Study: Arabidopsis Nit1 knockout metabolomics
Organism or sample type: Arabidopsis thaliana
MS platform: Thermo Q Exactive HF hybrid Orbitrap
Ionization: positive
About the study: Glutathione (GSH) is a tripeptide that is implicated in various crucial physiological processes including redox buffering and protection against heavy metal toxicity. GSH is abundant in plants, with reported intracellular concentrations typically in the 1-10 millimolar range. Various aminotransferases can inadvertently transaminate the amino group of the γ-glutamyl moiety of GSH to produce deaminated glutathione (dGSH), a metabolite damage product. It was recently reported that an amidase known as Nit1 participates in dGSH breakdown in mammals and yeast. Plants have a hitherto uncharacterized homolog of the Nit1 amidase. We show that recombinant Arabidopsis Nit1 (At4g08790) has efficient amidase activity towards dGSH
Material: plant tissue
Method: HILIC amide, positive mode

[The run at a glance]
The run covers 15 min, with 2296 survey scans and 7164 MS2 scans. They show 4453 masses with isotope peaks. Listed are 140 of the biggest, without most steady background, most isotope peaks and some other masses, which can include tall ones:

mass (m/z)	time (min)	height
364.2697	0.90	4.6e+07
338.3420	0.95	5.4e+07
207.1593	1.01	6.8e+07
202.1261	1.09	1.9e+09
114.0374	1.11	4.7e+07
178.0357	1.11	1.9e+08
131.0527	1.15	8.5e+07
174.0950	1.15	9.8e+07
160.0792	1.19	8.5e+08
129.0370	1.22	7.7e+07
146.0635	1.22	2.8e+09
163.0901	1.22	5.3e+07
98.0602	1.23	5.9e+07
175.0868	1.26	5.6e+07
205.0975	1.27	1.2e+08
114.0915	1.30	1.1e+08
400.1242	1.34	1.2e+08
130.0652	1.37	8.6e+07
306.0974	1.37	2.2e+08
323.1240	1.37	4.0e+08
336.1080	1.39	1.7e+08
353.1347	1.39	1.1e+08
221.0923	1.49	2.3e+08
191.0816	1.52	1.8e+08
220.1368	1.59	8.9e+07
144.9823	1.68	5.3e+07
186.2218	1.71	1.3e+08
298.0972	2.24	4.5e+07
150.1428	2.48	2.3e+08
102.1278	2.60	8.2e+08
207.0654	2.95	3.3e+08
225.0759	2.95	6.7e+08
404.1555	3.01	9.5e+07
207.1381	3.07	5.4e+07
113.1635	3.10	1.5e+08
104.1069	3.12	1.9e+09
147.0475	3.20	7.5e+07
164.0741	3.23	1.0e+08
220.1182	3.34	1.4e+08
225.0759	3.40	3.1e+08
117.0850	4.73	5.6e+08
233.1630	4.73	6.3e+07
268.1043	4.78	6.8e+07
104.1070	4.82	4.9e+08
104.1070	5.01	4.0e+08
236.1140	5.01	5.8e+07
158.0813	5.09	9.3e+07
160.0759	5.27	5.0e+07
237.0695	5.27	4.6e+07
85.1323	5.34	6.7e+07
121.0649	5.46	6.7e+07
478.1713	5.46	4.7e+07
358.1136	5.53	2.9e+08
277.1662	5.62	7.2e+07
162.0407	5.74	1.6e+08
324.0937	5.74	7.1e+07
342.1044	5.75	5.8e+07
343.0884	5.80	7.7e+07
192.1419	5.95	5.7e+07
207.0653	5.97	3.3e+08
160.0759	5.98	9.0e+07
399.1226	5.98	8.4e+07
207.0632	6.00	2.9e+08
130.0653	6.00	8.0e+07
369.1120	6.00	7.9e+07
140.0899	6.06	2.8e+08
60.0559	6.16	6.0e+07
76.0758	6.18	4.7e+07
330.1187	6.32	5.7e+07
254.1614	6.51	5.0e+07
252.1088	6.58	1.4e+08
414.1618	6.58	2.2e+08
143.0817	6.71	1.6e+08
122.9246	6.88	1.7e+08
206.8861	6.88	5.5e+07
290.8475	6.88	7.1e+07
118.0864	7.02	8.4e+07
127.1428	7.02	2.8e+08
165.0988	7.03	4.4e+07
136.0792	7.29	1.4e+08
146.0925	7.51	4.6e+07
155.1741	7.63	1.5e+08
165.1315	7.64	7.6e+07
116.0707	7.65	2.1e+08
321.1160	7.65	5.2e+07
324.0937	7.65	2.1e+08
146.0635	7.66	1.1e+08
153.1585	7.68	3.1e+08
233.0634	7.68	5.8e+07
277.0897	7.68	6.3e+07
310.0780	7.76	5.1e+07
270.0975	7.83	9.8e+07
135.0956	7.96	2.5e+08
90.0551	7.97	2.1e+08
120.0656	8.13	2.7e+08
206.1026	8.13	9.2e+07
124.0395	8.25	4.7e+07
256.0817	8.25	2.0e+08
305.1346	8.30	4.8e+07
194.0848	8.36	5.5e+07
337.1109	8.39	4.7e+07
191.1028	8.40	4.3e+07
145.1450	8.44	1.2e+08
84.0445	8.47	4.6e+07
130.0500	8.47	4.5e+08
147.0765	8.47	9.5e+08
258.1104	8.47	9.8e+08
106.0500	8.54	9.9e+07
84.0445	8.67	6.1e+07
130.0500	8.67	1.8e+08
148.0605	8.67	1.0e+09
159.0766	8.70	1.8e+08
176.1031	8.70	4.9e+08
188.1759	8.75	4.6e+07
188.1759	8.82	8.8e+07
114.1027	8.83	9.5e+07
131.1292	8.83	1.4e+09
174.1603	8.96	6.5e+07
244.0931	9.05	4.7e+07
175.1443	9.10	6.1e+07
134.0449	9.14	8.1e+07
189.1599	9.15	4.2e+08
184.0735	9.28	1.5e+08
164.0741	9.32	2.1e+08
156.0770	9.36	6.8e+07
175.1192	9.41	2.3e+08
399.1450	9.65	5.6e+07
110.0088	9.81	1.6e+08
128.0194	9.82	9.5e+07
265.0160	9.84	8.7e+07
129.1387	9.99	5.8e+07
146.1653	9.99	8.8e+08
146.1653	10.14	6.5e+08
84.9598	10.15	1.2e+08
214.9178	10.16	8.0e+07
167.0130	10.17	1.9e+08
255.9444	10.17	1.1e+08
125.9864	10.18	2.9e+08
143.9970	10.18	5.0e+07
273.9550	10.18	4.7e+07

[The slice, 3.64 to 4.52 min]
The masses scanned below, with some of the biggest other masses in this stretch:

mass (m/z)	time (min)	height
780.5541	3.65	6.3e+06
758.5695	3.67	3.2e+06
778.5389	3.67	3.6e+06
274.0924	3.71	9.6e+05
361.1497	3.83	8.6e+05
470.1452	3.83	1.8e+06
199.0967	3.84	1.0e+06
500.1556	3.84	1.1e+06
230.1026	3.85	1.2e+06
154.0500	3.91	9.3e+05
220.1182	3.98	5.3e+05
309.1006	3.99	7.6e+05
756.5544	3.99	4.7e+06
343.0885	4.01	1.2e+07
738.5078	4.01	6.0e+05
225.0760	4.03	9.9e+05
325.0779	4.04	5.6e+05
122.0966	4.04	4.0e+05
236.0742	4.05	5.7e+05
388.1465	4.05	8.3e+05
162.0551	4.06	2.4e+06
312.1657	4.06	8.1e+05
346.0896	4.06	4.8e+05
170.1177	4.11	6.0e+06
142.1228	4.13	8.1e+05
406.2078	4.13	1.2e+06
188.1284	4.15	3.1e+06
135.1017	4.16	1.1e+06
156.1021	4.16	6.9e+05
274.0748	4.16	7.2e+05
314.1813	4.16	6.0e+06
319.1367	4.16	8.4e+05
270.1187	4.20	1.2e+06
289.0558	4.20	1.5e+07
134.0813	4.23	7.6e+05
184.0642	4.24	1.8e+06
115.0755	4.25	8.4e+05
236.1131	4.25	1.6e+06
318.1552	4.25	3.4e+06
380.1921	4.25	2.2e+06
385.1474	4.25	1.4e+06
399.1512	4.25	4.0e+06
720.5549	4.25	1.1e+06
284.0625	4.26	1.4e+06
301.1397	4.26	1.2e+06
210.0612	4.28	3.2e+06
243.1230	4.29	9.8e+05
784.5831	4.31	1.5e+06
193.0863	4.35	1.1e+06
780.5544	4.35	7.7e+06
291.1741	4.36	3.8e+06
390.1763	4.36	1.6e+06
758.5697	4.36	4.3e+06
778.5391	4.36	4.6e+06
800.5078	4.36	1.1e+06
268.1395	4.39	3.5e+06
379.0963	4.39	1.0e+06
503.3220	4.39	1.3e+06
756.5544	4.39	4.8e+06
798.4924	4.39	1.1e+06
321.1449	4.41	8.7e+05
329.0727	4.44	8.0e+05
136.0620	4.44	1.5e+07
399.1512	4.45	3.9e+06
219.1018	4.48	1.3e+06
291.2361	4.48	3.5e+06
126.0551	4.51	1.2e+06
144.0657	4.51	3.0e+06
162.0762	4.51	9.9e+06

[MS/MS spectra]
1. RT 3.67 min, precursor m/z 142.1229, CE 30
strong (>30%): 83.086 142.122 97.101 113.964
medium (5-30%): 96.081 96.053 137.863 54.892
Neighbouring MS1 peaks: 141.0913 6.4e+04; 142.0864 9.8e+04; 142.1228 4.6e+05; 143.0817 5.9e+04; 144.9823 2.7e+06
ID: Ion formula C8H16NO+; adduct and structure open.
Fragment ions:
  83.086 = C6H11+
  96.081 = C6H10N+
  97.101 = C7H13+
  142.122 = precursor
Possible structures for C8H17NO2 [M+H-H2O]+ (probability):
  Pregabalin, CC(C)CC(CN)CC(=O)O, p=17%
  something else, p=83%

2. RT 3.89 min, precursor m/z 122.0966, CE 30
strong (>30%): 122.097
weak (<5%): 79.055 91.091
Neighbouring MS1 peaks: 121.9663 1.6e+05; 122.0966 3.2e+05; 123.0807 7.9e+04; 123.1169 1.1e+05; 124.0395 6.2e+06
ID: Ion formula C8H12N+; adduct and structure open. A better scan would help confirm this.
Fragment ions:
  79.055 = C6H7+
  122.097 = precursor

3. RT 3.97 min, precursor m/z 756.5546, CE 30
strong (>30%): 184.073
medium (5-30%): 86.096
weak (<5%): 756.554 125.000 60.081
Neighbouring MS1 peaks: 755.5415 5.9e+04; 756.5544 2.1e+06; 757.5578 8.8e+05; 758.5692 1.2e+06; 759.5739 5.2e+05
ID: C42H79NO8P+; most likely C42H78NO8P as [M+H]+. No structure assigned.
Fragment ions:
  86.096 = C5H12N+
  184.073 = C5H15NO4P+
  756.554 = precursor

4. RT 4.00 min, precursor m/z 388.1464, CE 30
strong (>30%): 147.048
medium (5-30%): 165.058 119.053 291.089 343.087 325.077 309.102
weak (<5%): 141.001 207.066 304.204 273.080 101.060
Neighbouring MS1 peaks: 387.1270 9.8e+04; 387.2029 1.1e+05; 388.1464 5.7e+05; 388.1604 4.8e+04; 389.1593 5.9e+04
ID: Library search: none. Formula candidates: C14H30NO7S2+, score 0.14.

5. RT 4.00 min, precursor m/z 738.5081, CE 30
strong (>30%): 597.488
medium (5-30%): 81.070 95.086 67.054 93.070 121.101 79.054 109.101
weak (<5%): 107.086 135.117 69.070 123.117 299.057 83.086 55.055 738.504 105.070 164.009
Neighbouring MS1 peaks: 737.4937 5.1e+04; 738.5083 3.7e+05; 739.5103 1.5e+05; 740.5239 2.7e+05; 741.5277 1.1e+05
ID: [M+H]+ of PE 36:5, C41H72NO8P (rule-based lipid annotation).
Fragment ions:
  67.054 = C5H7+
  79.054 = C6H7+
  81.070 = C6H9+
  93.070 = C7H9+
  95.086 = C7H11+
  107.086 = C8H11+
  109.101 = C8H13+
  121.101 = C9H13+
  135.117 = C10H15+
  597.488 = C39H65O4+
  738.504 = precursor

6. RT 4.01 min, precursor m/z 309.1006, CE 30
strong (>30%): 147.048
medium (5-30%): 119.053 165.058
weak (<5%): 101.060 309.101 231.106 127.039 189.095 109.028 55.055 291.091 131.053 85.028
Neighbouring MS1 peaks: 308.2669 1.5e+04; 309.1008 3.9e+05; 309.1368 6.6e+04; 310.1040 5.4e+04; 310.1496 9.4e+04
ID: Ion formula probably C12H21O7S+. Another ion of the same compound would help confirm this.
Fragment ions:
  119.053 = C5H11OS+
  147.048 = C6H11O2S+
  165.058 = C6H13O3S+
  309.101 = precursor

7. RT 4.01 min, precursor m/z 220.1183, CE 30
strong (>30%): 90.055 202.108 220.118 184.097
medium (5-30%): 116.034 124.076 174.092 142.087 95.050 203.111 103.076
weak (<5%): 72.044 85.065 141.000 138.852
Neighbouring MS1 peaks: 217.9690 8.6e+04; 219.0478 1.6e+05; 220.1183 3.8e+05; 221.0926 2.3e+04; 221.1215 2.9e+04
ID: Putatively pantothenic acid (C9H17NO5, [M+H]+): CC(C)(CO)C(O)C(=O)NCCC(=O)O.
Fragment ions:
  72.044 = C3H6NO+
  85.065 = C5H9O+
  90.055 = C3H8NO2+
  95.050 = C6H7O+
  103.076 = C5H11O2+ (piece *C(O)C(C)(C)CO)
  116.034 = C4H6NO3+ (piece *C(=O)NCCC(=O)O)
  124.076 = C7H10NO+
  142.087 = C7H12NO2+
  184.097 = C9H14NO3+
  202.108 = C9H16NO4+
  220.118 = precursor

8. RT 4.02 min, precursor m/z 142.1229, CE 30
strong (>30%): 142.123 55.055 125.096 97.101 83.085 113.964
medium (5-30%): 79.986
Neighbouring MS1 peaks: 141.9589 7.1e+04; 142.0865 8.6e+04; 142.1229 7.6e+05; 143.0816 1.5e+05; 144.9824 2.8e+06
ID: Ion formula C8H16NO+; adduct and structure open.
Fragment ions:
  55.055 = C4H7+
  83.085 = C6H11+
  97.101 = C7H13+
  125.096 = C8H13O+
  142.123 = precursor

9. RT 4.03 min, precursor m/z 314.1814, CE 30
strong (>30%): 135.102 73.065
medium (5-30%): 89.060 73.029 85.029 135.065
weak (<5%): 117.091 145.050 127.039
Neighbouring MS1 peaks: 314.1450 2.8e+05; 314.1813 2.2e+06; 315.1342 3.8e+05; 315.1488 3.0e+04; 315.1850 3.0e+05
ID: C12H28NO8+; most likely C12H24O8 as [M+NH4]+. No structure assigned. Likely class: Organooxygen compounds.
Fragment ions:
  73.029 = C3H5O2+
  73.065 = C4H9O+
  85.029 = C4H5O2+
  89.060 = C4H9O2+
  117.091 = C6H13O2+
  135.065 = C5H11O4+
  135.102 = C6H15O3+
Possible structures for C12H24O8 [M+NH4]+ (probability):
  CCOCCOCCOC1OC(CO)C(O)C(O)C1O (in silico), p=18%
  something else, p=82%

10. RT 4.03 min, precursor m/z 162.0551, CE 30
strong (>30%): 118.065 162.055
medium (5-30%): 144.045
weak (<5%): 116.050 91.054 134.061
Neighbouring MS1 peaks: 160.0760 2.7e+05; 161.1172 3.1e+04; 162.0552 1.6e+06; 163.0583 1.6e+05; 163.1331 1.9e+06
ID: C9H7NO2, seen as [M+H]+. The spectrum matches Indole-3-carboxylic acid, O=C(O)c1c[nH]c2ccccc12 (MSI level 2).
Fragment ions:
  91.054 = C7H7+
  116.050 = C8H6N+
  118.065 = C8H8N+
  134.061 = C8H8NO+
  144.045 = C9H6NO+
  162.055 = precursor

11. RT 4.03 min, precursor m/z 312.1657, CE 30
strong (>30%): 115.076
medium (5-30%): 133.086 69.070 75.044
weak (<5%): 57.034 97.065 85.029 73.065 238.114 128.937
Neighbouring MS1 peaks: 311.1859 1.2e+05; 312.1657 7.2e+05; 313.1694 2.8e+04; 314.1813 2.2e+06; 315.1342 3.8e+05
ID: Ion formula C12H26NO8+; adduct and structure open.
Fragment ions:
  69.070 = C5H9+
  75.044 = C3H7O2+
  115.076 = C6H11O2+
  133.086 = C6H13O3+

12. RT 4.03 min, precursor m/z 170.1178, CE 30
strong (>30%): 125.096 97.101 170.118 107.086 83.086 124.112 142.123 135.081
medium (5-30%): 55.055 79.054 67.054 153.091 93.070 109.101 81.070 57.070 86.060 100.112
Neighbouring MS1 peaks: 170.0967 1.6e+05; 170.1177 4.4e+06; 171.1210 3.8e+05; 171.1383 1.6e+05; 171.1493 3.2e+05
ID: Ion formula C9H16NO2+; adduct and structure open.
Fragment ions:
  55.055 = C4H7+
  57.070 = C4H9+
  67.054 = C5H7+
  79.054 = C6H7+
  81.070 = C6H9+
  83.086 = C6H11+
  86.060 = C4H8NO+
  93.070 = C7H9+
  97.101 = C7H13+
  100.112 = C6H14N+
  107.086 = C8H11+
  109.101 = C8H13+
  124.112 = C8H14N+
  125.096 = C8H13O+
  135.081 = C9H11O+
  142.123 = C8H16NO+
  153.091 = C9H13O2+
  170.118 = precursor

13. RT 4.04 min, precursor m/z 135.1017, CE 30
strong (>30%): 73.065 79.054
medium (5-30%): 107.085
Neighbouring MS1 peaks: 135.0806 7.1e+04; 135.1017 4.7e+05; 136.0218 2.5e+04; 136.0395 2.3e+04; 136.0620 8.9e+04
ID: Comes out with scan 9, whose fragments include this mass, so it may be a piece broken off in the ion source. Without that clue: Ion formula C6H15O3+; adduct and structure open. Likely class: Organooxygen compounds. Possibly formed in the source.
Fragment ions:
  73.065 = C4H9O+

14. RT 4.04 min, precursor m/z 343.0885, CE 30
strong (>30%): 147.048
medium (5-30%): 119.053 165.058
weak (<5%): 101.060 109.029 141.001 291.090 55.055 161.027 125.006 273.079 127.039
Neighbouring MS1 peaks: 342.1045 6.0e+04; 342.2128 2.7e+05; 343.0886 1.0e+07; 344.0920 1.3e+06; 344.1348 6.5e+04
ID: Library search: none. Formula candidates: C12H23O7S2+, score 0.58. Top candidate: [M+H]+ of C12H22O7S2. Assuming C12H23O7S2+: peaks explained: 165.058 C6H13O3S+, 147.048 C6H11O2S+, 119.053 C5H11OS+.

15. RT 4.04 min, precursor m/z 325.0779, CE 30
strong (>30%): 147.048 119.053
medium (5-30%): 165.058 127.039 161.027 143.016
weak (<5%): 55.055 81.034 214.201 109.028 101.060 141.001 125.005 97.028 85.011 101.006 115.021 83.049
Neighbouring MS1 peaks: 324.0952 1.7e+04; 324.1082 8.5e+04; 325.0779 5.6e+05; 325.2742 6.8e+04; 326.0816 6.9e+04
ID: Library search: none. Formula candidates: C12H21O6S2+, score 0.26. Fragments with one fitting formula: 127.039 C6H7O3+.

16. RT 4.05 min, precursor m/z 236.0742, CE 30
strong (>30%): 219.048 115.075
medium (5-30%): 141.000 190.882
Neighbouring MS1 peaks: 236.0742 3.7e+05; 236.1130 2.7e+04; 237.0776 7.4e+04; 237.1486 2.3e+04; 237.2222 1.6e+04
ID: Ion formula C12H14NO2S+; adduct and structure open.
Fragment ions:
  115.075 = C6H11O2+
  141.000 = C6H5O2S+
  219.048 = C12H11O2S+

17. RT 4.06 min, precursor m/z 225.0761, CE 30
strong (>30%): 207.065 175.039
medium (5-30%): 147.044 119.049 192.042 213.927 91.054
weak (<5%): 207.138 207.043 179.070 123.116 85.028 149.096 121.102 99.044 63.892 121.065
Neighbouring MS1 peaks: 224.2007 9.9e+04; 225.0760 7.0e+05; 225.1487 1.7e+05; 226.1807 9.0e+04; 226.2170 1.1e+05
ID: C11H12O5, seen as [M+H]+. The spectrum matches Sinapic acid, COc1cc(C=CC(=O)O)cc(OC)c1O (MSI level 2).
Fragment ions:
  91.054 = C7H7+ benzyl/tropylium
  119.049 = C8H7O+
  147.044 = C9H7O2+ coumaroyl acylium
  175.039 = C10H7O3+
  179.070 = C10H11O3+
  192.042 = C10H8O4+•
  207.065 = C11H11O4+

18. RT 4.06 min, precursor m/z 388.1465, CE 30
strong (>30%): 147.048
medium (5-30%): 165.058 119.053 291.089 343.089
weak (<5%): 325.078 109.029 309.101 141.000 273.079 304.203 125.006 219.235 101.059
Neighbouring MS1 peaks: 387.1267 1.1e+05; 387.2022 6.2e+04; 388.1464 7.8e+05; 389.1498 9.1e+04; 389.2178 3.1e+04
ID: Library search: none. Formula candidates: C14H30NO7S2+, score 0.17.

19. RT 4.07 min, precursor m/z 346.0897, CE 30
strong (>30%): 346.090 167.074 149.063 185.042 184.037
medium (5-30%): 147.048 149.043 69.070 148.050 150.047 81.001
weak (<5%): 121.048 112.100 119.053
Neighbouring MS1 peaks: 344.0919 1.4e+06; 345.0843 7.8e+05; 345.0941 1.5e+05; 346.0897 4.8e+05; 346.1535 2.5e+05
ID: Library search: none. No confident formula. Losses from the precursor: C6H10O5 to 184.037. Fragments with one fitting formula: 148.050 C7H6N3O+, 69.070 C5H9+.

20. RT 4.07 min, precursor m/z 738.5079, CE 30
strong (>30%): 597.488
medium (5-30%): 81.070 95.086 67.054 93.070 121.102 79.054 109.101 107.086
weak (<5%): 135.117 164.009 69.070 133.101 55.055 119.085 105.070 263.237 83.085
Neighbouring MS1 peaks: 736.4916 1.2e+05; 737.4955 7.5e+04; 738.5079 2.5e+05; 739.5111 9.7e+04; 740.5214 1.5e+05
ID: Ion formula C41H73NO8P+; adduct and structure open. Likely class: Glycerophospholipids.
Fragment ions:
  67.054 = C5H7+
  69.070 = C5H9+
  79.054 = C6H7+
  81.070 = C6H9+
  93.070 = C7H9+
  95.086 = C7H11+
  107.086 = C8H11+
  109.101 = C8H13+
  121.102 = C9H13+
  135.117 = C10H15+
  597.488 = C39H65O4+

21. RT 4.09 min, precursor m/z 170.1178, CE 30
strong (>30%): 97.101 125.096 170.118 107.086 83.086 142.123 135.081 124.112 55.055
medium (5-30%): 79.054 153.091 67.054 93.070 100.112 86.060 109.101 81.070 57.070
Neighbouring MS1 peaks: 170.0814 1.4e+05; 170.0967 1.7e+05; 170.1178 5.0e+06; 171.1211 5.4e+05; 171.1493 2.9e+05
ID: Ion formula C9H16NO2+; adduct and structure open.
Fragment ions:
  55.055 = C4H7+
  57.070 = C4H9+
  67.054 = C5H7+
  79.054 = C6H7+
  81.070 = C6H9+
  83.086 = C6H11+
  86.060 = C4H8NO+
  93.070 = C7H9+
  97.101 = C7H13+
  100.112 = C6H14N+
  107.086 = C8H11+
  109.101 = C8H13+
  124.112 = C8H14N+
  125.096 = C8H13O+
  135.081 = C9H11O+
  142.123 = C8H16NO+
  153.091 = C9H13O2+
  170.118 = precursor

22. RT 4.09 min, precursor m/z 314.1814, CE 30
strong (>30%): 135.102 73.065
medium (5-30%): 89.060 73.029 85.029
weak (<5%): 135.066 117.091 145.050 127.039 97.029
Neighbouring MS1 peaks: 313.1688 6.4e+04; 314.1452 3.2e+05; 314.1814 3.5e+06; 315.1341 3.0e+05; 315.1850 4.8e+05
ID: C12H28NO8+; most likely C12H24O8 as [M+NH4]+. No structure assigned. Likely class: Organooxygen compounds.
Fragment ions:
  73.029 = C3H5O2+
  73.065 = C4H9O+
  85.029 = C4H5O2+
  89.060 = C4H9O2+
  117.091 = C6H13O2+
  135.066 = C5H11O4+
  135.102 = C6H15O3+
Possible structures for C12H24O8 [M+NH4]+ (probability):
  CCOCCOCCOC1OC(CO)C(O)C(O)C1O (in silico), p=18%
  something else, p=82%

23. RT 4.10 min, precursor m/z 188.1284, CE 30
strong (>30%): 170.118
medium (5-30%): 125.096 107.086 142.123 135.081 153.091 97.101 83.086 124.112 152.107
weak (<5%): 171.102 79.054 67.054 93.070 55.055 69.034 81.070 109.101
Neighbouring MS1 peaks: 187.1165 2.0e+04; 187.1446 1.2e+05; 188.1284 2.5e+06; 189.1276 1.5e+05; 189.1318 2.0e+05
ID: C9H18NO3+; most likely C9H17NO3 as [M+H]+. No structure assigned. Likely class: Fatty Acyls.
Fragment ions:
  83.086 = C6H11+
  97.101 = C7H13+
  107.086 = C8H11+
  124.112 = C8H14N+
  125.096 = C8H13O+
  135.081 = C9H11O+
  142.123 = C8H16NO+
  152.107 = C9H14NO+
  153.091 = C9H13O2+
  170.118 = C9H16NO2+
Possible structures for C9H17NO3 [M+H]+ (probability):
  9-amino-9-oxononanoic acid, NC(=O)CCCCCCCC(=O)O, p=35%
  8-amino-7-oxononanoic acid, CC(N)C(=O)CCCCCC(=O)O, p=7%
  8-amino-2-methyl-8-oxooctanoic acid, CC(CCCCCC(N)=O)C(=O)O, p=5%
  something else, p=53%

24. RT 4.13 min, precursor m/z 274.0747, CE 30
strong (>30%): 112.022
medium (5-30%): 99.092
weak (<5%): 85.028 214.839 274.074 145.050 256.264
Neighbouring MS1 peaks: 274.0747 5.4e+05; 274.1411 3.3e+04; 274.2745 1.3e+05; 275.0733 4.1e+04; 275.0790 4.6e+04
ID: Ion formula probably C11H16NO5S+.
Fragment ions:
  112.022 = C5H6NS+
  274.074 = precursor

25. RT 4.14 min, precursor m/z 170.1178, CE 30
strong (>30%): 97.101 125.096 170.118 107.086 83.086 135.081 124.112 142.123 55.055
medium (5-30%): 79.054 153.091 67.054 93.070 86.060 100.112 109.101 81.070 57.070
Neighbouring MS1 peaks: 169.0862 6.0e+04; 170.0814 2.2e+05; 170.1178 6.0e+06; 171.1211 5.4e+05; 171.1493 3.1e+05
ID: Ion formula C9H16NO2+; adduct and structure open.
Fragment ions:
  55.055 = C4H7+
  57.070 = C4H9+
  67.054 = C5H7+
  79.054 = C6H7+
  81.070 = C6H9+
  83.086 = C6H11+
  86.060 = C4H8NO+
  93.070 = C7H9+
  97.101 = C7H13+
  100.112 = C6H14N+
  107.086 = C8H11+
  109.101 = C8H13+
  124.112 = C8H14N+
  125.096 = C8H13O+
  135.081 = C9H11O+
  142.123 = C8H16NO+
  153.091 = C9H13O2+
  170.118 = precursor

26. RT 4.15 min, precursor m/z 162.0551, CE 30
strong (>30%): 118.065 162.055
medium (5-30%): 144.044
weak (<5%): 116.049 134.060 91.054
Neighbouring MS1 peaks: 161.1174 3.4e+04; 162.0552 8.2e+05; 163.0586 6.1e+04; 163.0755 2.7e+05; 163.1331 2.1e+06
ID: C9H7NO2, seen as [M+H]+. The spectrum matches Indole-3-carboxylic acid, c1ccc2c(C(=O)O)c[nH]c2c1 (MSI level 2). Compound class: Indoles and derivatives.
Fragment ions:
  91.054 = C7H7+
  116.049 = C8H6N+
  118.065 = C8H8N+
  134.060 = C8H8NO+
  144.044 = C9H6NO+
  162.055 = precursor

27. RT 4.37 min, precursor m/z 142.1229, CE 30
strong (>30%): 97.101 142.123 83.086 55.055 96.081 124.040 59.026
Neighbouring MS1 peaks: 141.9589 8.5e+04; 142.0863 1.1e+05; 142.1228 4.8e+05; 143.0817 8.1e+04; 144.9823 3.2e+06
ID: Ion formula C8H16NO+; adduct and structure open.
Fragment ions:
  55.055 = C4H7+
  83.086 = C6H11+
  96.081 = C6H10N+
  97.101 = C7H13+
  142.123 = precursor
Possible structures for C8H17NO2 [M+H-H2O]+ (probability):
  Pregabalin, CC(C)CC(CN)CC(=O)O, p=7%
  3-aminooctanoic acid, CCCCCC(N)CC(=O)O, p=3%
  something else, p=90%

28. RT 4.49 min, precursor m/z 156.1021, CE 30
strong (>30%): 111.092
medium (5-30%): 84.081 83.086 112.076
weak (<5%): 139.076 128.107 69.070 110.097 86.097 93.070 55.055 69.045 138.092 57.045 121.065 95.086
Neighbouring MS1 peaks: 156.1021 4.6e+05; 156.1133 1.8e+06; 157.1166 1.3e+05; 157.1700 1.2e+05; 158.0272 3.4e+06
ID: Ion formula C8H14NO2+; adduct and structure open. Some main peaks are unassigned, so the spectrum may be mixed. The spectrum may be mixed.

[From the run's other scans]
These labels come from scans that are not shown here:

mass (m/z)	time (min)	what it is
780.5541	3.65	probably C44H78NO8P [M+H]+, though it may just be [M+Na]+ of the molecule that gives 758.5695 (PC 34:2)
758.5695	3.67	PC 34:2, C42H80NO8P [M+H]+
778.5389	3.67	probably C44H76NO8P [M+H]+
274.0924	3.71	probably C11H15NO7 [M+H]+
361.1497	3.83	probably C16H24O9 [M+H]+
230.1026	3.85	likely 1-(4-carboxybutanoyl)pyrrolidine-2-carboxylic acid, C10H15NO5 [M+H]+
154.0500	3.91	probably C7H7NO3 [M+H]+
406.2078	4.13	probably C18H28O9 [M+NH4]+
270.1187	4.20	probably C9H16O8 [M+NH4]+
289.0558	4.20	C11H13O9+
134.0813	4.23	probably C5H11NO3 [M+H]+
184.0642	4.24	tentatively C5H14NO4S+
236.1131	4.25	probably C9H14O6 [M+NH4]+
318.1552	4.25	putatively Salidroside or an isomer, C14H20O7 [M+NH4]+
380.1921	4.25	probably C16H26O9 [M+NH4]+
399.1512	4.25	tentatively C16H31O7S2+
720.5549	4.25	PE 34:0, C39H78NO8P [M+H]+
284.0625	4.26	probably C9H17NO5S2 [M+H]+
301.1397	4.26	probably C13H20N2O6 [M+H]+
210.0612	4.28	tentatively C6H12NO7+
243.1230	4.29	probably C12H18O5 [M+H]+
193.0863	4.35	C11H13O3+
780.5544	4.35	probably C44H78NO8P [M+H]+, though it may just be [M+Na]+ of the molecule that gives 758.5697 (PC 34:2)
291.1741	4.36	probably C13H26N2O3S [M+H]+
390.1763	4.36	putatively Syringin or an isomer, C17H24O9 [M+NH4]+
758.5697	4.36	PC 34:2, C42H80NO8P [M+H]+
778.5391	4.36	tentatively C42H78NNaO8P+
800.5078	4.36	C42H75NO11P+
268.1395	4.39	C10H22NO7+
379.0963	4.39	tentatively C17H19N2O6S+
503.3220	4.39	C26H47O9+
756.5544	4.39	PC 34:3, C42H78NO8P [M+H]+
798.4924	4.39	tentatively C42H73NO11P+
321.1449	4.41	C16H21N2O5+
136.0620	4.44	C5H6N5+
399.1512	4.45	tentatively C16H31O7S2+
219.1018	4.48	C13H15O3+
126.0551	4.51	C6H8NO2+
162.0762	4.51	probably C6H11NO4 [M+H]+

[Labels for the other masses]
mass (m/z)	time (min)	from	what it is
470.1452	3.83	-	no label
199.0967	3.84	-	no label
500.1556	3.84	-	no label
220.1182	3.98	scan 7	putatively pantothenic acid, C9H17NO5 [M+H]+
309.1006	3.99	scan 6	tentatively C12H21O7S+
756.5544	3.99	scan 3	probably C42H78NO8P [M+H]+
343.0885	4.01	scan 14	no label
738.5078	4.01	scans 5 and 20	PE 36:5, C41H72NO8P [M+H]+
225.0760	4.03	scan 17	putatively Sinapic acid, C11H12O5 [M+H]+
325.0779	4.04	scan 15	no label
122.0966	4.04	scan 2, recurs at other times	probably C8H12N+ (perhaps background, or a peak's tail)
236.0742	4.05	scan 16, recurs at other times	C12H14NO2S+ (perhaps background, or a peak's tail)
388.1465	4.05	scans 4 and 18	no label
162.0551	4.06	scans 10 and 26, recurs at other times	putatively Indole-3-carboxylic acid, C9H7NO2 [M+H]+ (perhaps background, or a peak's tail)
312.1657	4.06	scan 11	C12H26NO8+
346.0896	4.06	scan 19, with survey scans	probably an isotope peak of 343.0885
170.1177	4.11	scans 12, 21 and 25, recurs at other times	C9H16NO2+ (perhaps background, or a peak's tail)
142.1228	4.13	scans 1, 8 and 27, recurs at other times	C8H16NO+ (perhaps background, or a peak's tail)
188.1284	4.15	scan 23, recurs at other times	probably C9H17NO3 [M+H]+ (perhaps background, or a peak's tail)
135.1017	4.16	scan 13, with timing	C6H15O3+, probably an in-source fragment of the molecule that gives 314.1813 (C12H24O8)
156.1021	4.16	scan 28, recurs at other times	probably C8H14NO2+ (the spectrum may be mixed) (perhaps background, or a peak's tail)
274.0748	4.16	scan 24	tentatively C11H16NO5S+
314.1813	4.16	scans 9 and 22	probably C12H24O8 [M+NH4]+
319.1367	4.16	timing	probably [M+Na]+ of the molecule that gives 314.1813 (C12H24O8)
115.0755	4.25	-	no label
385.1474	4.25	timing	probably [M+Na]+ of the molecule that gives 380.1921 (C16H26O9)
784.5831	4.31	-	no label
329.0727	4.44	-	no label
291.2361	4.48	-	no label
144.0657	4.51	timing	probably [M+H-H2O]+ of the molecule that gives 162.0762 (C6H11NO4)

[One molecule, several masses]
- At 4.16 min, 3 masses probably come from one molecule, C12H24O8: 314.1813 [M+NH4]+, 319.1367 [M+Na]+ and 135.1017 fragment.
- At 4.25 min, 2 masses probably come from one molecule, C16H26O9: 380.1921 [M+NH4]+ and 385.1474 [M+Na]+.
- At 4.51 min, 2 masses probably come from one molecule, C6H11NO4: 162.0762 [M+H]+ and 144.0657 [M+H-H2O]+.